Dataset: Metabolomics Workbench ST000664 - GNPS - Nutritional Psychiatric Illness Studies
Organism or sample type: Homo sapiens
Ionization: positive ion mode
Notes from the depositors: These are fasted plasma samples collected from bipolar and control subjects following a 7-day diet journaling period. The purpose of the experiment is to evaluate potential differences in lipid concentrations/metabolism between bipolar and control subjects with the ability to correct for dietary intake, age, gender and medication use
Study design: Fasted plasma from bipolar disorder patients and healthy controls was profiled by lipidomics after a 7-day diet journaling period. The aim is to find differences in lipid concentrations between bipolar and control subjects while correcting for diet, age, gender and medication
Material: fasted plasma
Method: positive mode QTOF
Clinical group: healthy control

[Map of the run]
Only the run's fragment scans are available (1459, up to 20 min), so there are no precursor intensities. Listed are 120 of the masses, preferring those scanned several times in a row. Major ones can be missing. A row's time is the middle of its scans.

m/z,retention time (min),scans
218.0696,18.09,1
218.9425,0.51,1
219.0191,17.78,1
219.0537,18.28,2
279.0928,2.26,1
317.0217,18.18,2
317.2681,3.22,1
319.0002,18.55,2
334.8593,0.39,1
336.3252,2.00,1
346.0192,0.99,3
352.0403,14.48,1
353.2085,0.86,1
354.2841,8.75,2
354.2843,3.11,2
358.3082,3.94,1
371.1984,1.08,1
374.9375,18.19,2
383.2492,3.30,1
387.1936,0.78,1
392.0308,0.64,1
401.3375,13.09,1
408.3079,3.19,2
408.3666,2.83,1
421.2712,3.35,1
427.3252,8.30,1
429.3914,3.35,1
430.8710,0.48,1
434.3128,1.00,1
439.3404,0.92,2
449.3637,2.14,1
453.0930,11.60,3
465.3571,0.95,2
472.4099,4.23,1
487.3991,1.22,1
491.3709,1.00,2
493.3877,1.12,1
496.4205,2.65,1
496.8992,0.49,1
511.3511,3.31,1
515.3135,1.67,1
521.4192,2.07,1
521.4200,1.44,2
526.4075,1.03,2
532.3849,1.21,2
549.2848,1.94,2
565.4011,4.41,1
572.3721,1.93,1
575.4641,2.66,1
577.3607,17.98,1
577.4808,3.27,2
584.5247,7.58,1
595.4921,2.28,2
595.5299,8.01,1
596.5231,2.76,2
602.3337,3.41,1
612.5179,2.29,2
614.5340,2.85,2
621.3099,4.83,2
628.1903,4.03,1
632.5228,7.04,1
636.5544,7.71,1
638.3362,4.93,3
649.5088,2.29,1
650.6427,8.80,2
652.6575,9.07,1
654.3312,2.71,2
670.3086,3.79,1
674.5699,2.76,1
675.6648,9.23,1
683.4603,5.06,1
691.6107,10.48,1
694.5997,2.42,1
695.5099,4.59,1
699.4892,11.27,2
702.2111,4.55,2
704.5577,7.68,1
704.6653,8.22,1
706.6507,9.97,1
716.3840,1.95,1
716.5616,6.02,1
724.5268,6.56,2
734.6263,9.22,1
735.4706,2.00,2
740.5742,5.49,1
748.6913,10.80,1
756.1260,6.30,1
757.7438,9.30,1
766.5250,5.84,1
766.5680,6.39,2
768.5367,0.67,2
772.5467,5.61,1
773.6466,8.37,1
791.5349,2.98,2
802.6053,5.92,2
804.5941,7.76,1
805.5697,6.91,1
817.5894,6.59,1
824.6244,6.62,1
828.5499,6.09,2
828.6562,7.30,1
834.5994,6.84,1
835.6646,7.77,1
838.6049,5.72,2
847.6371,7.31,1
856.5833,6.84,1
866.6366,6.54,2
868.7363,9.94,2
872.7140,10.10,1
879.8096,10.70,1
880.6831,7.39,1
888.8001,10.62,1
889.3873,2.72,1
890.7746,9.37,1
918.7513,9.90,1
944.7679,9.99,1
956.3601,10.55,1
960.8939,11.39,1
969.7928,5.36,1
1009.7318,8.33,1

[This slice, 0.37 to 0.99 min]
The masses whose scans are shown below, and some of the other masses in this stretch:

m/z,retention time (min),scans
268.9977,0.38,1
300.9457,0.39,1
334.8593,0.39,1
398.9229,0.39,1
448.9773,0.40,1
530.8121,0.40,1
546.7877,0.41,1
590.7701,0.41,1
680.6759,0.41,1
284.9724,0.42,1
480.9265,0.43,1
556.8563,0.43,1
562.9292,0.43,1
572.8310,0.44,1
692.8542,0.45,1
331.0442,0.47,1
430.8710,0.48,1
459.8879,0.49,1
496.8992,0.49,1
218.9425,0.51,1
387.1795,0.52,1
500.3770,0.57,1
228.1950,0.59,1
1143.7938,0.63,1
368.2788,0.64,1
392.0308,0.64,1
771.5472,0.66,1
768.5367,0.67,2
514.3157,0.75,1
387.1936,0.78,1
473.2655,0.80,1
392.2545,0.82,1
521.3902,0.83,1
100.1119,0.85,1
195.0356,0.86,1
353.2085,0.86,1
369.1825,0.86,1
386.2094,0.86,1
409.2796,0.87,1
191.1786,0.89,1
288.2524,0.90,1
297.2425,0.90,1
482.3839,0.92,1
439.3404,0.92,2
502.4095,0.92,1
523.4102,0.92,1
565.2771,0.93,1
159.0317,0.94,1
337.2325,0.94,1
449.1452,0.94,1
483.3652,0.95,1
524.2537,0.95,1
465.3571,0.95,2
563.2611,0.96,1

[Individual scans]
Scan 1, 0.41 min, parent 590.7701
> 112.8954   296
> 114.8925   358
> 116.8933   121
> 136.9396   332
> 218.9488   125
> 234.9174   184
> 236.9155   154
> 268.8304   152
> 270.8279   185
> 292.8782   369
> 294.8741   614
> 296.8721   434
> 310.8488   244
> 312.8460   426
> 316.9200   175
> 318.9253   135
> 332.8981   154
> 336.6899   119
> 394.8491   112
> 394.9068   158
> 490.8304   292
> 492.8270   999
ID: Reads as inorganic or metal-containing ion.

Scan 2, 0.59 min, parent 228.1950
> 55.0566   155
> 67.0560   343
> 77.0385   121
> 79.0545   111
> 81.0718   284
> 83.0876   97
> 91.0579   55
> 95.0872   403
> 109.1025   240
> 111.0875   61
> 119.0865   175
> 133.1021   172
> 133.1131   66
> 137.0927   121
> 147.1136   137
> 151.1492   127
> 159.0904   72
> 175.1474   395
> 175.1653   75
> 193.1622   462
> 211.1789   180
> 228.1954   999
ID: The ion is C13H26NO2+.

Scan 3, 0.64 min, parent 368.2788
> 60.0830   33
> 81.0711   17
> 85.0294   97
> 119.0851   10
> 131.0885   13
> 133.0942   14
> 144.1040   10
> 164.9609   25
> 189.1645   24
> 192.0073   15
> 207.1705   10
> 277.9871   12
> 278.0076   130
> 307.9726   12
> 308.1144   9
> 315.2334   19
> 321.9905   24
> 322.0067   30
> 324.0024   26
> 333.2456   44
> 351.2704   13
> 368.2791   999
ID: Tentative composition C21H38NO4+.

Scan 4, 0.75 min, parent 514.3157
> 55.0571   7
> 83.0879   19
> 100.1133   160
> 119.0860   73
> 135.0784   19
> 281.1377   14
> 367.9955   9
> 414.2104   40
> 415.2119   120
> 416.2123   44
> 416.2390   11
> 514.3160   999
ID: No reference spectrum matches. Formula: undetermined. Low-mass fragments fit 119.0860 C9H11+, 100.1133 C6H14N+.

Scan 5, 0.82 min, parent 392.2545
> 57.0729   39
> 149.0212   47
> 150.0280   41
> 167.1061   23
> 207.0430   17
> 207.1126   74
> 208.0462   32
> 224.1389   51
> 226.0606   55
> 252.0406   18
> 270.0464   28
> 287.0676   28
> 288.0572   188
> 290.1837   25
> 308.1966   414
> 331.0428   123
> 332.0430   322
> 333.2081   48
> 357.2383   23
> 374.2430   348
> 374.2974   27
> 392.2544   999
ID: Likely formula C21H33N3O4 ([M+H]+, ion C21H34N3O4+). This scan alone may not settle the call.
Ranked candidates for C21H33N3O4 [M+H]+: 12% CC(C)(C)C(=O)Nc1cc(NC(=O)C(C)(C)C)c(O)c(NC(=O)C(C)(C)C)c1 (in silico); 88% something else
Peak assignments: 167.1061 C10H15O2+; 207.1126 C11H15N2O2+; 224.1389 C11H18N3O2+; 308.1966 C16H26N3O3+; 333.2081 C20H29O4+; 374.2430 C21H32N3O3+; 392.2544 C21H34N3O4+ (precursor)

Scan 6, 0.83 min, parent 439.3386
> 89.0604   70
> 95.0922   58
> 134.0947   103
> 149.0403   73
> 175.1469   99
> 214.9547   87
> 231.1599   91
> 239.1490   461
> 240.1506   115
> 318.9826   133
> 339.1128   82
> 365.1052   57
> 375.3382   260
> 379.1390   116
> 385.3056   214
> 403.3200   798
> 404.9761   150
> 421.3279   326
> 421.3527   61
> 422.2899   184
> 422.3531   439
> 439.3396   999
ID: Tentative composition C26H47O5+. This scan alone may not settle the call.

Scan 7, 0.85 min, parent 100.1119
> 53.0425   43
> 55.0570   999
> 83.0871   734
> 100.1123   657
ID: The ion is C6H14N+.

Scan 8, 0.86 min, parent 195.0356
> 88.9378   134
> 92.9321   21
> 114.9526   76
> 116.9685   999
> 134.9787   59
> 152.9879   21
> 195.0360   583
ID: Reads as inorganic or metal-containing ion.

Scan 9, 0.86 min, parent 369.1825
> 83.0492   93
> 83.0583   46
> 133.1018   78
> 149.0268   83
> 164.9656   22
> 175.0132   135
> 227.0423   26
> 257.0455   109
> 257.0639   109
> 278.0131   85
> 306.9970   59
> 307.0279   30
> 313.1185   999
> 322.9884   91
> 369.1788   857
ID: Tentative composition C21H25N2O4+.
Peak assignments: 83.0492 C5H7O+; 133.1018 C10H13+; 313.1185 C17H17N2O4+; 369.1788 C21H25N2O4+ (precursor)

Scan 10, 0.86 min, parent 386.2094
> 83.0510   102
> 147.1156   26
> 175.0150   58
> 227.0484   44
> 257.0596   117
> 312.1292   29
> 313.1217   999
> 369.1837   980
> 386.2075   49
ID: Tentative composition C19H33NO5P+.
Peak assignments: 175.0150 C6H8O4P+; 227.0484 C10H12O4P+; 257.0596 C11H14O5P+; 313.1217 C15H22O5P+; 369.1837 C19H30O5P+; 386.2075 C19H33NO5P+ (precursor)

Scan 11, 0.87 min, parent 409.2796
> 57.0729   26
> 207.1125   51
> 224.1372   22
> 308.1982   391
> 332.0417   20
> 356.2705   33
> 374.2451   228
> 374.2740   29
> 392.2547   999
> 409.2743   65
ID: Appears at about the same time as scan 5, and the two masses fit one molecule, C21H33N3O4, as [M+H]+ there and [M+NH4]+ here. That would make the ion C21H37N4O4+.
Peak assignments: 207.1125 C11H15N2O2+; 308.1982 C16H26N3O3+; 374.2451 C21H32N3O3+; 392.2547 C21H34N3O4+

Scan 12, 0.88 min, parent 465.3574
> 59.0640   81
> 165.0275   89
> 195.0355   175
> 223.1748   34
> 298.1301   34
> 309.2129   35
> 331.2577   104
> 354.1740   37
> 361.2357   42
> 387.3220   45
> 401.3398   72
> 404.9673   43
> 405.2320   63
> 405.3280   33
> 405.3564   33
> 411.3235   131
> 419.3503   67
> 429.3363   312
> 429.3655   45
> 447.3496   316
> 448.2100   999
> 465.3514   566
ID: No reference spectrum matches. Formula: undetermined. Losses from the precursor: H2O to 447.3496, 2 H2O to 429.3363.

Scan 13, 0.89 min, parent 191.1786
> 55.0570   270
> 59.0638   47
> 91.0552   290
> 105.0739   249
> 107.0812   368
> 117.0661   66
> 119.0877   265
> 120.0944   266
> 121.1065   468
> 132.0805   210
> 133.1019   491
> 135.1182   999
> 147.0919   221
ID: The ion is C14H23+. This scan alone may not settle the call.

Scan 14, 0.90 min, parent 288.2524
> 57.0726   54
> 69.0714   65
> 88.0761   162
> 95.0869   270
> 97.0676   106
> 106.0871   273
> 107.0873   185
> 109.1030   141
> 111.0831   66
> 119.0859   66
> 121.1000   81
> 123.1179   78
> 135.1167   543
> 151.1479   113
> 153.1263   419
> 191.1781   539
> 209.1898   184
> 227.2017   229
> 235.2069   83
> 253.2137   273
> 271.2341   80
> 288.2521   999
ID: The ion is C16H34NO3+.
Peak assignments: 95.0869 C7H11+; 119.0859 C9H11+; 123.1179 C9H15+; 135.1167 C10H15+; 151.1479 C11H19+; 209.1898 C14H25O+; 227.2017 C14H27O2+; 235.2069 C16H27O+; 288.2521 C16H34NO3+ (precursor)

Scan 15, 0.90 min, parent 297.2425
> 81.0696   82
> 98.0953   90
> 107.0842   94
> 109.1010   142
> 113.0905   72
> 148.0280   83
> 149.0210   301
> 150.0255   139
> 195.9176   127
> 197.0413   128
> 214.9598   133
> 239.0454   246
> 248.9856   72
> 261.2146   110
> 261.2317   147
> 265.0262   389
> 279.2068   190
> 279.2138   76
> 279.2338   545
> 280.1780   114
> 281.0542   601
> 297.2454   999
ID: Tentative composition C18H33O3+. Some main peaks are unassigned, so the spectrum may be mixed.

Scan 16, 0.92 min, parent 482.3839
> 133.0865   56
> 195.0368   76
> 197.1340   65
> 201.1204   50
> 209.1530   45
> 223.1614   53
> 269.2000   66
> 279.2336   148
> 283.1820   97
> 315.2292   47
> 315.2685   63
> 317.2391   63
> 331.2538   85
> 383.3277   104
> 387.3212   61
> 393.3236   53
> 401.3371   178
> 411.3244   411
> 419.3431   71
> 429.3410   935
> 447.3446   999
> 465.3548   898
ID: Tentative composition C28H52NO5+. Another ion of the same compound would help confirm this.

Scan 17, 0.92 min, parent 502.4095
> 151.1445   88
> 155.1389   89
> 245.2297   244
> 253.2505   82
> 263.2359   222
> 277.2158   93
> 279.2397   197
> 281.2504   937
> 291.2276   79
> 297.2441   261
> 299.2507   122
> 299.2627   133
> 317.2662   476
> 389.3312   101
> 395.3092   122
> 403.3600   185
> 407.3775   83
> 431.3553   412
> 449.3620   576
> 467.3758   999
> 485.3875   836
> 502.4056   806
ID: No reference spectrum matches. Formula: undetermined. Losses from the precursor: NH3 to 485.3875, H2O + NH3 to 467.3758.

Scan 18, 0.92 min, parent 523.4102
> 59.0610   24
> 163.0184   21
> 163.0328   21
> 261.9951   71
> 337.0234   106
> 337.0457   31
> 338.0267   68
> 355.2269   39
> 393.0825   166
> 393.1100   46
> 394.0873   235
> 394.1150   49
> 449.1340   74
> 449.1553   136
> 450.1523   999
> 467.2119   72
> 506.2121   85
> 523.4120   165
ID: Tentative composition C30H55N2O5+. Another ion of the same compound would help confirm this. Some main peaks are unassigned, so the spectrum may be mixed.

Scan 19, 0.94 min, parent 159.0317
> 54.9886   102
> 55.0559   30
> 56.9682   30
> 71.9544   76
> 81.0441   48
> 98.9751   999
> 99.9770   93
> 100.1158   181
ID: Reads as inorganic or metal-containing ion.

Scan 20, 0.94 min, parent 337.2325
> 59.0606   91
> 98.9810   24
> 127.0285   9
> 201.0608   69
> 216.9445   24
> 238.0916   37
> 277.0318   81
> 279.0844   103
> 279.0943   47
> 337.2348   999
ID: Tentative composition C18H34NaO4+. Another ion of the same compound would help confirm this.

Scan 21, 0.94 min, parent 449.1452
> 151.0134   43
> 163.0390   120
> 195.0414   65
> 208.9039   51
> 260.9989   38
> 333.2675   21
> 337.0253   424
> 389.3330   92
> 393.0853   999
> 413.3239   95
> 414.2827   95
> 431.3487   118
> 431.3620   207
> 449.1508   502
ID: Tentative composition C19H31O8P2+. This scan alone may not settle the call.
Ranked candidates for C19H30O8P2 [M+H]+: 28% CC(C)(C)c1ccc(OP2(=O)OCC3(COP(=O)(O)OC3)CO2)c(C(C)(C)C)c1; 72% something else
Peak assignments: 163.0390 C9H7O3+; 195.0414 C6H12O5P+; 337.0253 C11H15O8P2+; 393.0853 C15H23O8P2+; 449.1508 C19H31O8P2+ (precursor)

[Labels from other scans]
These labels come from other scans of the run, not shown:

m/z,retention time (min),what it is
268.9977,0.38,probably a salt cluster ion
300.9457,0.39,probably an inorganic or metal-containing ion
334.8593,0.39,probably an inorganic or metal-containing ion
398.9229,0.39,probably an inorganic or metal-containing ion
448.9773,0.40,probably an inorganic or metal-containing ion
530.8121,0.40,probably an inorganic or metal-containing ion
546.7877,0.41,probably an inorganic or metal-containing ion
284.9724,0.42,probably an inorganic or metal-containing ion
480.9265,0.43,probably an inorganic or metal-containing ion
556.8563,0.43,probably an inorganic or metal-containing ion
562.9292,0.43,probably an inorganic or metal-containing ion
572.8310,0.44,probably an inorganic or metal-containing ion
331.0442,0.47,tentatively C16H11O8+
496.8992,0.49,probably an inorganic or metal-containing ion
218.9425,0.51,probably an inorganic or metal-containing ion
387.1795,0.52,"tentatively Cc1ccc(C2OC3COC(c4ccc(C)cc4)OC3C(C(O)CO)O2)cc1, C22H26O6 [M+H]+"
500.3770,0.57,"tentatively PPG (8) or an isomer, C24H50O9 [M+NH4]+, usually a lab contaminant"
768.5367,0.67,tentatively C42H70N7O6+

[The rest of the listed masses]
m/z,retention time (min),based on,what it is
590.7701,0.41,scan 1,probably an inorganic or metal-containing ion
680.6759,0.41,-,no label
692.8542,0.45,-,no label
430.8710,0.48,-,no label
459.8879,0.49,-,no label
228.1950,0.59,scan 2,probably C13H26NO2+
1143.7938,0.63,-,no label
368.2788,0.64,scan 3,tentatively C21H38NO4+
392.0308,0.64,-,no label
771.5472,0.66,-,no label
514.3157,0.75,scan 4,no label
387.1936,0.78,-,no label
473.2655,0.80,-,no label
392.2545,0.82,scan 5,probably C21H33N3O4 [M+H]+
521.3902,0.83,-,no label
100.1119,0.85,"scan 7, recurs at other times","probably C6H14N+ (perhaps background, or a peak's tail)"
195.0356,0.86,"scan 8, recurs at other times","probably an inorganic or metal-containing ion (perhaps background, or a peak's tail)"
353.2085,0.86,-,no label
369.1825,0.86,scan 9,tentatively C21H25N2O4+
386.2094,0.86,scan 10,tentatively C19H33NO5P+
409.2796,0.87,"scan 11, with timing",probably [M+NH4]+ of the molecule that gives 392.2545 (C21H33N3O4)
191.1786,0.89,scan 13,probably C14H23+
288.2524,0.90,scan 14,C16H34NO3+
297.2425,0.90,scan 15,tentatively C18H33O3+ (the spectrum may be mixed)
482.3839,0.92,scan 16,tentatively C28H52NO5+
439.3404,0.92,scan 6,tentatively C26H47O5+
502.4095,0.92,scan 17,no label
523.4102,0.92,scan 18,tentatively C30H55N2O5+ (the spectrum may be mixed)
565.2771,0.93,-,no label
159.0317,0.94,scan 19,probably an inorganic or metal-containing ion
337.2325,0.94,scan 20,tentatively C18H34NaO4+
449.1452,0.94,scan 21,tentatively C19H31O8P2+
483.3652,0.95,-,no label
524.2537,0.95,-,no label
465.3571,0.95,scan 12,no label
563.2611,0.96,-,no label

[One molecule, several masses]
- At 0.82 min, 2 masses probably come from one molecule, C21H33N3O4: 392.2545 [M+H]+ and 409.2796 [M+NH4]+.